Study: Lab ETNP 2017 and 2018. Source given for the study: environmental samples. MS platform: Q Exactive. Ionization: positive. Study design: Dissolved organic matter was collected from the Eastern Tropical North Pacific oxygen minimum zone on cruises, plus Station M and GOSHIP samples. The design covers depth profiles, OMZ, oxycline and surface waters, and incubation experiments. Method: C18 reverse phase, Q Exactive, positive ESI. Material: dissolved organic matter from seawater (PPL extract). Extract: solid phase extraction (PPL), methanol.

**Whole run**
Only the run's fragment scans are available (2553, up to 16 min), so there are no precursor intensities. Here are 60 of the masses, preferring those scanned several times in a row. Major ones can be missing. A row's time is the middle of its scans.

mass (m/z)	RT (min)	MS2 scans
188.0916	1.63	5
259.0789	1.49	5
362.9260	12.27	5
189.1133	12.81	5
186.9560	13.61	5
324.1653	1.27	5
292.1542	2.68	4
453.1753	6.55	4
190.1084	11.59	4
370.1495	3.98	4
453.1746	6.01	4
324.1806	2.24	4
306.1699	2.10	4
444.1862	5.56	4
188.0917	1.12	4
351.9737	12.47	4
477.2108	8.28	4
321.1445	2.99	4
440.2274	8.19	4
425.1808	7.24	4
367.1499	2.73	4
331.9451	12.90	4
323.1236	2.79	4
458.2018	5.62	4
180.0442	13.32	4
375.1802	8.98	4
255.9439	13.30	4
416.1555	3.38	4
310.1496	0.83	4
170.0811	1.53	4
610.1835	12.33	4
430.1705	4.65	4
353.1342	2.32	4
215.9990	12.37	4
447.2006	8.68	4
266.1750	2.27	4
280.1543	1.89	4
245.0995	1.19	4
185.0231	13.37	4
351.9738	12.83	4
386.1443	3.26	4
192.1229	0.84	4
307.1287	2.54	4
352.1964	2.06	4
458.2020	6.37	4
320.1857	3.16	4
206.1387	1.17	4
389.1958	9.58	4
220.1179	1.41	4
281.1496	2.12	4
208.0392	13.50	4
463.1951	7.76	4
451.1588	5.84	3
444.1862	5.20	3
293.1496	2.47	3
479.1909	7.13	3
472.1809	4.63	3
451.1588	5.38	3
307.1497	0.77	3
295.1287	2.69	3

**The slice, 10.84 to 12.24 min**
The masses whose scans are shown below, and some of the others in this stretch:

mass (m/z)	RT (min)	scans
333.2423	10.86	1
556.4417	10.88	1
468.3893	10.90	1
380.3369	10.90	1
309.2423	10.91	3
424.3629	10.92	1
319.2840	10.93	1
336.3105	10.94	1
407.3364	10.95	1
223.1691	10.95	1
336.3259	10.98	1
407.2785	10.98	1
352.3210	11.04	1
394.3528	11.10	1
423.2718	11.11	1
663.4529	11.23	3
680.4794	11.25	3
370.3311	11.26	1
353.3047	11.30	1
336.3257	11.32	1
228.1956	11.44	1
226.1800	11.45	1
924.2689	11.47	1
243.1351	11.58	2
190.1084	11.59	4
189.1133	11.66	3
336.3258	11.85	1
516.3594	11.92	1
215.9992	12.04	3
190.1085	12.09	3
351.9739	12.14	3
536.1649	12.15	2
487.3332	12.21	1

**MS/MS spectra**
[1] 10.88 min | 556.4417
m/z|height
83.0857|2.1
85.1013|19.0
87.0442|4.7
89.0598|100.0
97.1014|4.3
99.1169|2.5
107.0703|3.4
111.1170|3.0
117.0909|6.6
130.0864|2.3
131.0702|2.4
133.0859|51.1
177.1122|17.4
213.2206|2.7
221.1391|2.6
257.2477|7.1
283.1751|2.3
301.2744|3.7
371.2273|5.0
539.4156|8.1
[M+NH4]+ of C28H58O9; a weak lead is Octaethylene glycol monododecyl ether, CCCCCCCCCCCCOCCOCCOCCOCCOCCOCCOCCOCCO or something close to it. (p = 0.58). Likely class: Organooxygen compounds.
Peaks:
539.4156 = C28H59O9+ (NH3 lost)
371.2273 = C16H35O9+
257.2477 = C16H33O2+
177.1122 = C8H17O4+
133.0859 = C6H13O3+
117.0909 = C6H13O2+
97.1014 = C7H13+
89.0598 = C4H9O2+
87.0442 = C4H7O2+
85.1013 = C6H13+

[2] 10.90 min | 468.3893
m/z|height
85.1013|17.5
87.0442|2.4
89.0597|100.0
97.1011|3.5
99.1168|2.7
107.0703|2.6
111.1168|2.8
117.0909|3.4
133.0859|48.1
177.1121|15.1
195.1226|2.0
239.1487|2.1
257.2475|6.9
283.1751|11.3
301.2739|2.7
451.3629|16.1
Likely formula C24H50O7 ([M+NH4]+, ion C24H54NO7+). (p = 0.82). Likely class: Organooxygen compounds.
Peaks:
451.3629 = C24H51O7+ (NH3 lost)
283.1751 = C12H27O7+
257.2475 = C16H33O2+
85.1013 = C6H13+
Candidates for C24H50O7 [M+NH4]+, with the chance of each:
Hexaethylene glycol monododecyl ether, CCCCCCCCCCCCOCCOCCOCCOCCOCCOCCO (0.38)
CCCCCCCCCCC(C)OCCOCCOCCOCCOCCOCCO (in silico) (0.05)
something else (0.57)

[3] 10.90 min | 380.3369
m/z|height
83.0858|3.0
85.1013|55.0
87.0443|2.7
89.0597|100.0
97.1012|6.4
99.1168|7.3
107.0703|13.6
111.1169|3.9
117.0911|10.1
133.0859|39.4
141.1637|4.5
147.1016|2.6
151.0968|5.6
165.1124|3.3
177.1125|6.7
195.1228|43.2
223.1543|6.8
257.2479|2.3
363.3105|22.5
[M+NH4]+ of C20H42O5; probably 3,6,9,12-Tetraoxatetracosan-1-ol, CCCCCCCCCCCCOCCOCCOCCOCCO or a near isomer. (p = 0.82). Likely class: Organooxygen compounds.
Peaks:
363.3105 = C20H43O5+ (NH3 lost)
223.1543 = C10H23O5+
195.1228 = C8H19O5+
151.0968 = C6H15O4+
141.1637 = C10H21+
117.0911 = C6H13O2+
107.0703 = C4H11O3+
99.1168 = C7H15+
97.1012 = C7H13+
85.1013 = C6H13+

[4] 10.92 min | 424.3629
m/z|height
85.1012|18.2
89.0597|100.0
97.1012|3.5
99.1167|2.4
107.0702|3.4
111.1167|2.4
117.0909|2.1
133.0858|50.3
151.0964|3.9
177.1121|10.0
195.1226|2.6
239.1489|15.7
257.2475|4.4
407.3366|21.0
[M+NH4]+ of C22H46O6; probably Laureth-5, CCCCCCCCCCCCOCCOCCOCCOCCOCCO or a near isomer. (p = 0.82). Likely class: Organooxygen compounds.
Peaks:
407.3366 = C22H47O6+ (NH3 lost)
239.1489 = C10H23O6+
85.1012 = C6H13+

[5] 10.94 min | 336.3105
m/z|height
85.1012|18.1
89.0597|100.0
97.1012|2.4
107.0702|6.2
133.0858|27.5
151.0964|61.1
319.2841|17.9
[M+NH4]+ of C18H38O4; probably Triethylene Glycol Monododecyl Ether, CCCCCCCCCCCCOCCOCCOCCO or a near isomer. (p = 0.72). Likely class: Organooxygen compounds.
Peaks:
319.2841 = C18H39O4+ (NH3 lost)
151.0964 = C6H15O4+
107.0702 = C4H11O3+
85.1012 = C6H13+

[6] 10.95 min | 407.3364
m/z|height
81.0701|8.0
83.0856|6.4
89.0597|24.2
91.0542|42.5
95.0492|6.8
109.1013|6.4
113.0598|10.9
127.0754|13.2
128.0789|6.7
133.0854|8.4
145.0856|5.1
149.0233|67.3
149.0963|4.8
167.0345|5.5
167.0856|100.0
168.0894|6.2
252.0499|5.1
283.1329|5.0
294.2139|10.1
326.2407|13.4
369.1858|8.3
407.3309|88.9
Appears at about the same time as scan 4, and the two masses fit one molecule, C22H46O6, as [M+NH4]+ there and [M+H]+ here. Without that clue: Low-mass fragments fit 145.0856 C7H13O3+, 133.0854 C6H13O3+, 127.0754 C7H11O2+, 113.0598 C6H9O2+, 109.1013 C8H13+, 95.0492 C6H7O+, 91.0542 C7H7+, 89.0597 C4H9O2+, 83.0856 C6H11+, 81.0701 C6H9+. No formula scored well. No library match.

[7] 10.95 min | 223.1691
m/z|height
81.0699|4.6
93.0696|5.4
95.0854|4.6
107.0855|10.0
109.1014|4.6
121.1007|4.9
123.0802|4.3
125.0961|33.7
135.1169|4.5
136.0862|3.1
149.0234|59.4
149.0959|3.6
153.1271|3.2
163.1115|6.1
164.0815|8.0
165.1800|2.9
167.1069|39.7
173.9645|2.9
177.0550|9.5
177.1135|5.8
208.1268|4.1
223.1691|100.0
Likely formula C14H22O2 ([M+H]+, ion C14H23O2+). (p = 0.74).
Peaks:
223.1691 = precursor
167.1069 = C10H15O2+ (C4H8 lost)
163.1115 = C11H15O+ (C3H8O lost)
153.1271 = C10H17O+ (C4H6O lost)
149.0959 = C10H13O+ (C4H10O lost)
135.1169 = C10H15+ (C4H8O2 lost)
125.0961 = C8H13O+ (C6H10O lost)
123.0802 = C8H11O+
121.1007 = C9H13+
109.1014 = C8H13+
107.0855 = C8H11+
95.0854 = C7H11+
93.0696 = C7H9+
81.0699 = C6H9+

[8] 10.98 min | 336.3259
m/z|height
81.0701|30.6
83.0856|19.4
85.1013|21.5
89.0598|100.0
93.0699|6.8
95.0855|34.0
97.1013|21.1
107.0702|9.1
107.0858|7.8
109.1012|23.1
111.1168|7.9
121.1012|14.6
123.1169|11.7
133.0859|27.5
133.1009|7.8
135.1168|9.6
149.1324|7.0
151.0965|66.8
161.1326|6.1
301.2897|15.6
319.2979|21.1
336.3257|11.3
Tentative composition C22H42NO+.

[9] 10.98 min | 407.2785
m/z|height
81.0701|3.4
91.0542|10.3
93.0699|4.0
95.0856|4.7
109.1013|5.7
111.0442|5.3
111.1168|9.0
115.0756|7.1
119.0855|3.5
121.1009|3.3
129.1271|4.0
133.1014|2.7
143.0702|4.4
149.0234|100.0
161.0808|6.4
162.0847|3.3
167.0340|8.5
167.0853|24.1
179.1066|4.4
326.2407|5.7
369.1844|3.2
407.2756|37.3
Likely formula C24H38O5 ([M+H]+, ion C24H39O5+). (p = 0.85).
Peaks:
407.2756 = precursor
179.1066 = C11H15O2+
167.0853 = C13H11+
167.0340 = C8H7O4+
161.0808 = C7H13O4+
149.0234 = C8H5O3+
143.0702 = C7H11O3+
129.1271 = C8H17O+
115.0756 = C6H11O2+
111.1168 = C8H15+
111.0442 = C6H7O2+
109.1013 = C8H13+
95.0856 = C7H11+
91.0542 = C7H7+

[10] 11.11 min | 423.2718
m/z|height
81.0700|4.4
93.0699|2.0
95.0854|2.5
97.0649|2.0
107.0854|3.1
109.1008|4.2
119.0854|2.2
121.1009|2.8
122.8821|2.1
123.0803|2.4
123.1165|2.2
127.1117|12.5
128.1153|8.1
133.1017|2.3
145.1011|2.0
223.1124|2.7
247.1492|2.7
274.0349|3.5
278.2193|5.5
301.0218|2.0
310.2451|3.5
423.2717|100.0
Likely formula C22H40O6 ([M+Na]+, ion C22H40NaO6+). Another ion of the same compound would help confirm this. (p = 0.92).
Peaks:
423.2717 = precursor
145.1011 = C11H13+
133.1017 = C10H13+
127.1117 = C8H15O+
123.1165 = C9H15+
123.0803 = C8H11O+
121.1009 = C9H13+
119.0854 = C9H11+
109.1008 = C8H13+
107.0854 = C8H11+
97.0649 = C6H9O+
95.0854 = C7H11+
93.0699 = C7H9+
81.0700 = C6H9+

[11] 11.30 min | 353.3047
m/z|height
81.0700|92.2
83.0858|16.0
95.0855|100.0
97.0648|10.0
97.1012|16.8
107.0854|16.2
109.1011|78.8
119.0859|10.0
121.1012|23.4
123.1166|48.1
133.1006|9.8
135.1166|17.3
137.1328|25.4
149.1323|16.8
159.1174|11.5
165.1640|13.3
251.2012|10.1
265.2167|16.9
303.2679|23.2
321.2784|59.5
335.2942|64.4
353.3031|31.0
The ion is C22H41O3+. (p = 0.99).
Peaks:
353.3031 = precursor
335.2942 = C22H39O2+ (H2O lost)
321.2784 = C21H37O2+ (CH4O lost)
303.2679 = C21H35O+
265.2167 = C17H29O2+ (C5H12O lost)
251.2012 = C16H27O2+
165.1640 = C12H21+
159.1174 = C12H15+
149.1323 = C11H17+
137.1328 = C10H17+
135.1166 = C10H15+
133.1006 = C10H13+
123.1166 = C9H15+
121.1012 = C9H13+
119.0859 = C9H11+
109.1011 = C8H13+
107.0854 = C8H11+
97.1012 = C7H13+
97.0648 = C6H9O+
95.0855 = C7H11+
83.0858 = C6H11+
81.0700 = C6H9+

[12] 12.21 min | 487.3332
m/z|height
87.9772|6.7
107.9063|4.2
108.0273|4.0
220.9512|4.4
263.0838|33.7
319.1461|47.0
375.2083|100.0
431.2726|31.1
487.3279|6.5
Likely formula C30H47O3P ([M+H]+, ion C30H48O3P+). (p = 0.98). Likely class: Benzene and substituted derivatives.
Peaks:
487.3279 = precursor
375.2083 = C22H32O3P+
319.1461 = C18H24O3P+
263.0838 = C14H16O3P+
Candidates for C30H47O3P [M+H]+, with the chance of each:
CCP(=O)(Oc1ccc(C(C)(C)C)cc1C(C)(C)C)Oc1ccc(C(C)(C)C)cc1C(C)(C)C (in silico) (0.08)
bis(2,4-ditert-butyl-6-methylphenyl) hydrogen phosphite, Cc1cc(C(C)(C)C)cc(C(C)(C)C)c1OP(O)Oc1c(C)cc(C(C)(C)C)cc1C(C)(C)C (0.06)
bis(2,4-ditert-butylphenyl) ethyl phosphite, CCOP(Oc1ccc(C(C)(C)C)cc1C(C)(C)C)Oc1ccc(C(C)(C)C)cc1C(C)(C)C (0.04)
bis(2,6-ditert-butyl-4-methylphenyl) hydrogen phosphite, Cc1cc(C(C)(C)C)c(OP(O)Oc2c(C(C)(C)C)cc(C)cc2C(C)(C)C)c(C(C)(C)C)c1 (0.04)
something else (0.78)

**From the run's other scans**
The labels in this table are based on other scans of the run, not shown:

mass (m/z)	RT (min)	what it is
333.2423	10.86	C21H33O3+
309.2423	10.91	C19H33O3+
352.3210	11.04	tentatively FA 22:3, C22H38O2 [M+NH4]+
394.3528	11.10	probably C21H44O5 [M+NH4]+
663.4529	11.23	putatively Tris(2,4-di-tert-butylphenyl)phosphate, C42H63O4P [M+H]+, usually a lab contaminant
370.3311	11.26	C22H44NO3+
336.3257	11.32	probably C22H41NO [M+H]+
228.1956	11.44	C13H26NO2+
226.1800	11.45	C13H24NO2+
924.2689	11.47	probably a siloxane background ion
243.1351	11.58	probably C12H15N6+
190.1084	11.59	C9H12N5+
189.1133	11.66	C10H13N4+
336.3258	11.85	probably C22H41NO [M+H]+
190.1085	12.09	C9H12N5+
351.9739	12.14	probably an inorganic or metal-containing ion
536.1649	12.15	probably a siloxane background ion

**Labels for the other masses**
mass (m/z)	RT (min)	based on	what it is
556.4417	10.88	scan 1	tentatively Octaethylene glycol monododecyl ether or an isomer, C28H58O9 [M+NH4]+, usually a lab contaminant
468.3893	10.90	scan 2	probably C24H50O7 [M+NH4]+, in a PEG-type series, so probably a contaminant
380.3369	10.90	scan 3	likely 3,6,9,12-Tetraoxatetracosan-1-ol or an isomer, C20H42O5 [M+NH4]+, usually a lab contaminant
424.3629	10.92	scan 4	likely Laureth-5 or an isomer, C22H46O6 [M+NH4]+, usually a lab contaminant
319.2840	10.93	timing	probably [M+H]+ of the molecule that gives 336.3105 (likely Triethylene Glycol Monododecyl Ether or an isomer), usually a lab contaminant
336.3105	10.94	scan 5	likely Triethylene Glycol Monododecyl Ether or an isomer, C18H38O4 [M+NH4]+, usually a lab contaminant
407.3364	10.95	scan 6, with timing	probably [M+H]+ of the molecule that gives 424.3629 (likely Laureth-5 or an isomer), usually a lab contaminant
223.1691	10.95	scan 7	probably C14H22O2 [M+H]+
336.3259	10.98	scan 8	tentatively C22H42NO+
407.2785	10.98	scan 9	probably C24H38O5 [M+H]+
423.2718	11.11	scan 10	probably C22H40O6 [M+Na]+
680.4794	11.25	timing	probably [M+NH4]+ of the molecule that gives 663.4529 (putatively Tris(2,4-di-tert-butylphenyl)phosphate), usually a lab contaminant
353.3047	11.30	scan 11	C22H41O3+
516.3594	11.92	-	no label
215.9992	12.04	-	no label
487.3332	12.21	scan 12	probably C30H47O3P [M+H]+

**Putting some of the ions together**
- At 10.92 min, 2 masses probably come from one molecule, likely Laureth-5 or an isomer (C22H46O6), usually a lab contaminant: 424.3629 [M+NH4]+ and 407.3364 [M+H]+.
- At 10.94 min, 2 masses probably come from one molecule, likely Triethylene Glycol Monododecyl Ether or an isomer (C18H38O4), usually a lab contaminant: 336.3105 [M+NH4]+ and 319.2840 [M+H]+.
- At 11.23 min, 2 masses probably come from one molecule, putatively Tris(2,4-di-tert-butylphenyl)phosphate (C42H63O4P), usually a lab contaminant: 663.4529 [M+H]+ and 680.4794 [M+NH4]+.